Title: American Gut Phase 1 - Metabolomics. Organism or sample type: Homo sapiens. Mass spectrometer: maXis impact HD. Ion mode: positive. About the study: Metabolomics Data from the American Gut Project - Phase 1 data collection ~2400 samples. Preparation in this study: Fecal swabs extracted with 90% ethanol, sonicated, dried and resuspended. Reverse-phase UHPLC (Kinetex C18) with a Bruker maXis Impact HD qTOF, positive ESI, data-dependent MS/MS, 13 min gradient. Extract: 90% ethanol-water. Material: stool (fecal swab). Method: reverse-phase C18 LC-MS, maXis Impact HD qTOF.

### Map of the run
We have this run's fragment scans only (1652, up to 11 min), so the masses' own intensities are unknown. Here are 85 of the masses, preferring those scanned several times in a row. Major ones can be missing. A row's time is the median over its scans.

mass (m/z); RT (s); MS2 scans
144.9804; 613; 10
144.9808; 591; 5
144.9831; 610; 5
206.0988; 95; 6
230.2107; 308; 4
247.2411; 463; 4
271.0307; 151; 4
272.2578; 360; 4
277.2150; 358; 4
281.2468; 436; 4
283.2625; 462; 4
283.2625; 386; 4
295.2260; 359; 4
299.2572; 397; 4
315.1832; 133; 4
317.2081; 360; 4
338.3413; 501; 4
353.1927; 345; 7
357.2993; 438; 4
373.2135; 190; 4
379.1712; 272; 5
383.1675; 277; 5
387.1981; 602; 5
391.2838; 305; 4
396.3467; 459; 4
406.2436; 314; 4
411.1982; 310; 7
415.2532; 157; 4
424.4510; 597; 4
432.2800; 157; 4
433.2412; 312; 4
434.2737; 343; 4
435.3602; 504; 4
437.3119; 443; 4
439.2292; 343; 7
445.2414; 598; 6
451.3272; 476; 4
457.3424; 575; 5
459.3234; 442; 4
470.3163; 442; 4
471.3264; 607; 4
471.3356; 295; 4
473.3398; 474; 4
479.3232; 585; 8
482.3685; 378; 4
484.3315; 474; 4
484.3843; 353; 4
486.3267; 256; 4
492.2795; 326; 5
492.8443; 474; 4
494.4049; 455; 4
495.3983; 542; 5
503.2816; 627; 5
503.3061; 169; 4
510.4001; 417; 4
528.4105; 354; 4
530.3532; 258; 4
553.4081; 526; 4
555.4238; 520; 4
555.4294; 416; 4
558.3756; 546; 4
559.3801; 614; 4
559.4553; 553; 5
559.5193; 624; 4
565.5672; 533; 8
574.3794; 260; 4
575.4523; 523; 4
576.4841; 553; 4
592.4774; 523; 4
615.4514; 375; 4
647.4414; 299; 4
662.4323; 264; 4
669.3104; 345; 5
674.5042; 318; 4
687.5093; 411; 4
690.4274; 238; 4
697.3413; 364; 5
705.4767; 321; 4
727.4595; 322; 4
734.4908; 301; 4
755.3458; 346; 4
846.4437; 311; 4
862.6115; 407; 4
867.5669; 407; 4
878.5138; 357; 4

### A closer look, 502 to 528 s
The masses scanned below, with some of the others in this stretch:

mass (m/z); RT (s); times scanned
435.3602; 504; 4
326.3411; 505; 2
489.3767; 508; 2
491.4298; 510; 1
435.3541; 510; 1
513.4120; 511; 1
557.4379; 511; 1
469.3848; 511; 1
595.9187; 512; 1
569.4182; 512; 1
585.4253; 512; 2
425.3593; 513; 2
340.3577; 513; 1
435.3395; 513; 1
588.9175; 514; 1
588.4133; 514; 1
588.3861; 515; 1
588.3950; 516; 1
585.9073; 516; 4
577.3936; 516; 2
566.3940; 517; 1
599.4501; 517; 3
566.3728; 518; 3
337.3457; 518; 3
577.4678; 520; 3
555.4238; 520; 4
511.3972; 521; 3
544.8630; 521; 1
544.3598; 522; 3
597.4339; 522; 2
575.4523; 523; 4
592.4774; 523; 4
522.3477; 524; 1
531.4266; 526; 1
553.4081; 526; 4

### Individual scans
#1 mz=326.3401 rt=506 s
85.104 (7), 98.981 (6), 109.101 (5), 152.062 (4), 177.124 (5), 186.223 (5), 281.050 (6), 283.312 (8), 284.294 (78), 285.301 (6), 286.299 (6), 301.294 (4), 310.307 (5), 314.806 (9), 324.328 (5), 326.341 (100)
Ion formula probably C21H44NO+.
Fragment ions:
326.341 = C21H44NO+ precursor
310.307 = C20H40NO+ (loss of CH4)
284.294 = C18H38NO+ (loss of C3H6)
109.101 = C8H13+

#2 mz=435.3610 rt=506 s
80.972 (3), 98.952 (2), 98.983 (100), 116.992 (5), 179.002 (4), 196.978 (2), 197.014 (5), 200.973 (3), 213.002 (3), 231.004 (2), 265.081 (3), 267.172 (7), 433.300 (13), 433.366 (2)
[M+H]+ of C24H51O4P; best candidate, uncertain: Tris(2-ethylhexyl)phosphate, CCCCC(CC)COP(=O)(OCC(CC)CCCC)OCC(CC)CCCC. Likely class: Organic phosphoric acids and derivatives.
Chance of each structure for C24H51O4P [M+H]+:
Tris(2-ethylhexyl)phosphate, CCCCC(CC)COP(=O)(OCC(CC)CCCC)OCC(CC)CCCC: 65%
dodecyl dihexyl phosphate, CCCCCCCCCCCCOP(=O)(OCCCCCC)OCCCCCC: 8%
trioctyl phosphate, CCCCCCCCOP(=O)(OCCCCCCCC)OCCCCCCCC: 6%
didodecyl hydrogen phosphate, CCCCCCCCCCCCOP(=O)(O)OCCCCCCCCCCCC: 3%
not listed: 18%
Fragment ions:
98.983 = H4O4P+

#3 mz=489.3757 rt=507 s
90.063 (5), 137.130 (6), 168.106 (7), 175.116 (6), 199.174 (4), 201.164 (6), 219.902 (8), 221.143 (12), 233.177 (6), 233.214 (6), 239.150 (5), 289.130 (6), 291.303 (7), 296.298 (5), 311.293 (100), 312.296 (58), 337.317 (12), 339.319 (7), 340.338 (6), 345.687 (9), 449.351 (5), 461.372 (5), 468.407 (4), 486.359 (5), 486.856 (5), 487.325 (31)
Ion formula probably C27H53O7+. A better scan would help confirm this.

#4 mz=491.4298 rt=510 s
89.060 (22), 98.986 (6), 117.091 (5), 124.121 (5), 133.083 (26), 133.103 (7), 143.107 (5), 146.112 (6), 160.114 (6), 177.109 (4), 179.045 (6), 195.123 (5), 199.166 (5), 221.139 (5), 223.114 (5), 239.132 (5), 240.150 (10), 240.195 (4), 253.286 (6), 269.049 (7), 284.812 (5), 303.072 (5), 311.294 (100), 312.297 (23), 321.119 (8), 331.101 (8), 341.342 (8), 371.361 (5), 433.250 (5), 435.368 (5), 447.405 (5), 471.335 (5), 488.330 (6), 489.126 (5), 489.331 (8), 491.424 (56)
Ion formula probably C28H59O6+. A better scan would help confirm this. Some main peaks are unassigned, so the spectrum may be mixed.

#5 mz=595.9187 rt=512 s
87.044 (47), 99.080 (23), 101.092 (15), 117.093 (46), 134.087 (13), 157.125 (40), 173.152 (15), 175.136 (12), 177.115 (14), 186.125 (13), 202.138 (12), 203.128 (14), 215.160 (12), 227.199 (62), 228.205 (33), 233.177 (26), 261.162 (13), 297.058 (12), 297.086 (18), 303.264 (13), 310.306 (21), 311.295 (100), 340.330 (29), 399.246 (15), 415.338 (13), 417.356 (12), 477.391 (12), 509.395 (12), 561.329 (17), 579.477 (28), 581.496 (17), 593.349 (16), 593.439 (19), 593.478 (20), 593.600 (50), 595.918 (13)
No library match. No confident formula. Fragments with one fitting formula: 99.080 C6H11O+, 87.044 C4H7O2+.

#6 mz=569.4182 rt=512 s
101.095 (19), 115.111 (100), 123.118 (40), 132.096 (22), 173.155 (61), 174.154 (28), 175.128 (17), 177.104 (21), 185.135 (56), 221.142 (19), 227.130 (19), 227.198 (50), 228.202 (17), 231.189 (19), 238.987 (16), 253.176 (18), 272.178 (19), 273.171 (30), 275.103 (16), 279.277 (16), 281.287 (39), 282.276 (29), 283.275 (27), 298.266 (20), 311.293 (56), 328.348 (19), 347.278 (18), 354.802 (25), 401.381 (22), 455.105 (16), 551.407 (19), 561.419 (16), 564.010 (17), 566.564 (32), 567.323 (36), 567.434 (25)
Ion formula probably C36H57O5+.

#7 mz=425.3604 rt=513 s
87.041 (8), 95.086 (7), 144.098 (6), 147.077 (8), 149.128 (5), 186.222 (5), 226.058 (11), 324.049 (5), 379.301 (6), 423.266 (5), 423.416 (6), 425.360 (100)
Ion formula probably C26H49O4+. A better scan would help confirm this.

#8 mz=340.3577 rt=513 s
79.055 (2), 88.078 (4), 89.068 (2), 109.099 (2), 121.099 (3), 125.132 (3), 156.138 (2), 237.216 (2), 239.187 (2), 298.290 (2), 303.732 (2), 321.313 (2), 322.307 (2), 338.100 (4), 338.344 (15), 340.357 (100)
The ion is C22H46NO+. A better scan would help confirm this.

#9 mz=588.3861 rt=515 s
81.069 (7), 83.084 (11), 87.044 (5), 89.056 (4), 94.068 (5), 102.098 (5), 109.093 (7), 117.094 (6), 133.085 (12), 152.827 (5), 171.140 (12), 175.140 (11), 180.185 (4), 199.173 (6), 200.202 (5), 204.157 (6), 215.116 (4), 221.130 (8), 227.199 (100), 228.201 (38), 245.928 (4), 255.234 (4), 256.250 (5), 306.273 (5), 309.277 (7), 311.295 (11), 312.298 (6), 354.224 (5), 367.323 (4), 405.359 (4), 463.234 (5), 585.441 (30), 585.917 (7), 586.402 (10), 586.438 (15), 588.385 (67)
Ion formula probably C34H54NO7+. A better scan would help confirm this.
Chance of each structure for C34H50O7 [M+NH4]+:
carbenoxolone, CC1(C(=O)O)CCC2(C)CCC3(C)C(=CC(=O)C4C5(C)CCC(OC(=O)CCC(=O)O)C(C)(C)C5CCC43C)C2C1: 25%
not listed: 75%
Fragment ions:
588.385 = C34H54NO7+ precursor
354.224 = C19H32NO5+
309.277 = C20H37O2+
227.199 = C14H27O2+
221.130 = C17H17+
204.157 = C10H22NO3+
87.044 = C4H7O2+
83.084 = C6H11+
81.069 = C6H9+

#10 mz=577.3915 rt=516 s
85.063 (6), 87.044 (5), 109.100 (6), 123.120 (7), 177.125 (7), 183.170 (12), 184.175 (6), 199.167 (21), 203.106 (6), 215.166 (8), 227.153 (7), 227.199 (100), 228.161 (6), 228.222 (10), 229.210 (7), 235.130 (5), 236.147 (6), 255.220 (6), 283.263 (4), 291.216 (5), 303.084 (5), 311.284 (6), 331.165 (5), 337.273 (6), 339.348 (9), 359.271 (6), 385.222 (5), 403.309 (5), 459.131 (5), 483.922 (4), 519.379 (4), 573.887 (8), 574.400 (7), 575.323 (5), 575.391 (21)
Ion formula probably C30H57O10+.
Fragment ions:
235.130 = C14H19O3+
227.199 = C14H27O2+
199.167 = C12H23O2+
177.125 = C12H17O+
109.100 = C8H13+
87.044 = C4H7O2+
85.063 = C5H9O+

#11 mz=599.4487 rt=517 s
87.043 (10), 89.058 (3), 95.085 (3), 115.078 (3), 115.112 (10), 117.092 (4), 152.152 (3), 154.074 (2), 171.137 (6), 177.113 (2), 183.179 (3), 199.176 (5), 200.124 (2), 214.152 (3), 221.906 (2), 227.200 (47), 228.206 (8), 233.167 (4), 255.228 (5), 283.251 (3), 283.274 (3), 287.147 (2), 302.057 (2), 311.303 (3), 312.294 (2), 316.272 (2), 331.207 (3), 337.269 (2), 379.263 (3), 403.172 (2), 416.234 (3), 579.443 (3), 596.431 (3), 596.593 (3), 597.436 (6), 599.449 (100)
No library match. No confident formula. Fragments with one fitting formula: 171.137 C10H19O2+, 115.112 C7H15O+, 95.085 C7H11+, 89.058 C4H9O2+, 87.043 C4H7O2+.

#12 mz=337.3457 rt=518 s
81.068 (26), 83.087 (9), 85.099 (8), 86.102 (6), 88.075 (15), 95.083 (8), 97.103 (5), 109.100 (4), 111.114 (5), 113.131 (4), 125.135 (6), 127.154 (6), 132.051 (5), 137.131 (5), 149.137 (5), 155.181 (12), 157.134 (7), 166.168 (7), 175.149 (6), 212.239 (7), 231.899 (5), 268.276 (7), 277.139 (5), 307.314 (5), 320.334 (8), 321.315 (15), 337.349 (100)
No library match. No confident formula. Fragments with one fitting formula: 137.131 C10H17+, 113.131 C8H17+, 109.100 C8H13+, 88.075 C4H10NO+.

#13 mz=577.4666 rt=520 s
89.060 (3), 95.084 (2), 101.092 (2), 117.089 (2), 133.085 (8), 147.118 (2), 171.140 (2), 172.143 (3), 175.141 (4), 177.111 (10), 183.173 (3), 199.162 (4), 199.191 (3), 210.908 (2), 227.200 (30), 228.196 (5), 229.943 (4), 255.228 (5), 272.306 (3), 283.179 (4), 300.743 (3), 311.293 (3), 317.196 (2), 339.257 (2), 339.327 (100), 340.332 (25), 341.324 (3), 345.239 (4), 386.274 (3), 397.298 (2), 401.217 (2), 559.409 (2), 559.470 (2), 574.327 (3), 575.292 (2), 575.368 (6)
Ion formula probably C32H65O8+. A better scan would help confirm this.

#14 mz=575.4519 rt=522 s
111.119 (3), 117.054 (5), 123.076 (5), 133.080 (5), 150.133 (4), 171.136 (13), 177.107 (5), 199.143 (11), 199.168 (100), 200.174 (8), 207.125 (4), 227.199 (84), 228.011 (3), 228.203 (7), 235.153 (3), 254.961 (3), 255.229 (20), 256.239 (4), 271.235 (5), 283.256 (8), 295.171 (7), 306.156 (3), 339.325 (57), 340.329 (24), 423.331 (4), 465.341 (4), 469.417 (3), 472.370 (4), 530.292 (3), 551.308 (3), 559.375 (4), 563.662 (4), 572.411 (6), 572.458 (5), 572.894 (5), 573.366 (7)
Ion formula probably C32H63O8+. A better scan would help confirm this.
Fragment ions:
255.229 = C16H31O2+
227.199 = C14H27O2+
199.168 = C12H23O2+
171.136 = C10H19O2+
117.054 = C5H9O3+

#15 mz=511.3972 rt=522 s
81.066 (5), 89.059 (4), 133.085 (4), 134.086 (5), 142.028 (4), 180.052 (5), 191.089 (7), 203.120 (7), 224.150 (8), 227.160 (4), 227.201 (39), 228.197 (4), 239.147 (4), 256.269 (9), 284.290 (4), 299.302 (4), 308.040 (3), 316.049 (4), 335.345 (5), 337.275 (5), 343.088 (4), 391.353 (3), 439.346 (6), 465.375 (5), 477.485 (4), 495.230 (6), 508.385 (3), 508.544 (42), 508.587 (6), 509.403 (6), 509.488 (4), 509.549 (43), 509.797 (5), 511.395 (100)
Ion formula probably C28H56NaO6+. A better scan would help confirm this.

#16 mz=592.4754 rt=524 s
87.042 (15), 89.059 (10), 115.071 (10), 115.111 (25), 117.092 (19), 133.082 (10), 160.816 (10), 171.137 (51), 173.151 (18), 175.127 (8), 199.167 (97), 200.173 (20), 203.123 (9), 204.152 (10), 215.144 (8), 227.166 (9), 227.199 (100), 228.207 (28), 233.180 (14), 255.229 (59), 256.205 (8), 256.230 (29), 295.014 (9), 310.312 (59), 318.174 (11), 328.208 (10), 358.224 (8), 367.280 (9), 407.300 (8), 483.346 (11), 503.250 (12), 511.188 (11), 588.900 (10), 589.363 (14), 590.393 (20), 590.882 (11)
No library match. No confident formula. Fragments with one fitting formula: 171.137 C10H19O2+, 115.111 C7H15O+, 89.059 C4H9O2+.

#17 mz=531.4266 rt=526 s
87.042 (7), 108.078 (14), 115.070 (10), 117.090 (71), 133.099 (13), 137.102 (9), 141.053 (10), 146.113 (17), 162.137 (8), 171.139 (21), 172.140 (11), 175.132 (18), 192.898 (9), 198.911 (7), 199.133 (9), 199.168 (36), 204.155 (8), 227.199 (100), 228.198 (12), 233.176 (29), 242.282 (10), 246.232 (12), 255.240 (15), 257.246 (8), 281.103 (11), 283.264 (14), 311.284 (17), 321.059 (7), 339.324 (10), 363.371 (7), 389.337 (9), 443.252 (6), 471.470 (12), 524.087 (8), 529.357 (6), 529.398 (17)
The ion is C30H59O7+. A better scan would help confirm this.
Chance of each structure for C30H58O7 [M+H]+:
CCCCCCCCC(=O)OCC(C)OCC(C)OCC(C)OCC(C)OC(=O)CCCCCCCC: 7%
CC(C)CCCCCC(=O)OCC(C)OCC(C)OCC(C)OCC(C)OC(=O)CCCCCC(C)C: 4%
not listed: 89%
Fragment ions:
339.324 = C22H43O2+
257.246 = C16H33O2+
246.232 = C18H30+•
227.199 = C14H27O2+
199.168 = C12H23O2+
175.132 = C9H19O3+
141.053 = C7H9O3+
117.090 = C6H13O2+

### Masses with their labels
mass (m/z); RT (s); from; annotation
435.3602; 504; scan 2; tentatively Tris(2-ethylhexyl)phosphate, C24H51O4P [M+H]+, usually a lab contaminant
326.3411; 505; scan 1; tentatively C21H44NO+
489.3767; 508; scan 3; tentatively C27H53O7+
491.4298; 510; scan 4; tentatively C28H59O6+ (the spectrum may be mixed)
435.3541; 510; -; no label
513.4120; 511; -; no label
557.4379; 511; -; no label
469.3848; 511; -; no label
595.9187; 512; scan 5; no label
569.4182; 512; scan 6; tentatively C36H57O5+
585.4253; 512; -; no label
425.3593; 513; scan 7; tentatively C26H49O4+
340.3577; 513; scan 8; probably C22H46NO+
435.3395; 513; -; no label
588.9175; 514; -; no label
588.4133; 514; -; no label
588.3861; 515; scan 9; tentatively C34H54NO7+
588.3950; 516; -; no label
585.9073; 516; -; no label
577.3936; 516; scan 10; tentatively C30H57O10+
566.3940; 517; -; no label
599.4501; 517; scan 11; no label
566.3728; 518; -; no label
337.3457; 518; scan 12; no label
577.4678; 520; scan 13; tentatively C32H65O8+
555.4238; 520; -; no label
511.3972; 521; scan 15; tentatively C28H56NaO6+
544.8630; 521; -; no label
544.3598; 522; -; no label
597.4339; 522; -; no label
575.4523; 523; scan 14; tentatively C32H63O8+
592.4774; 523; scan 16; no label
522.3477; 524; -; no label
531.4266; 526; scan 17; probably C30H59O7+
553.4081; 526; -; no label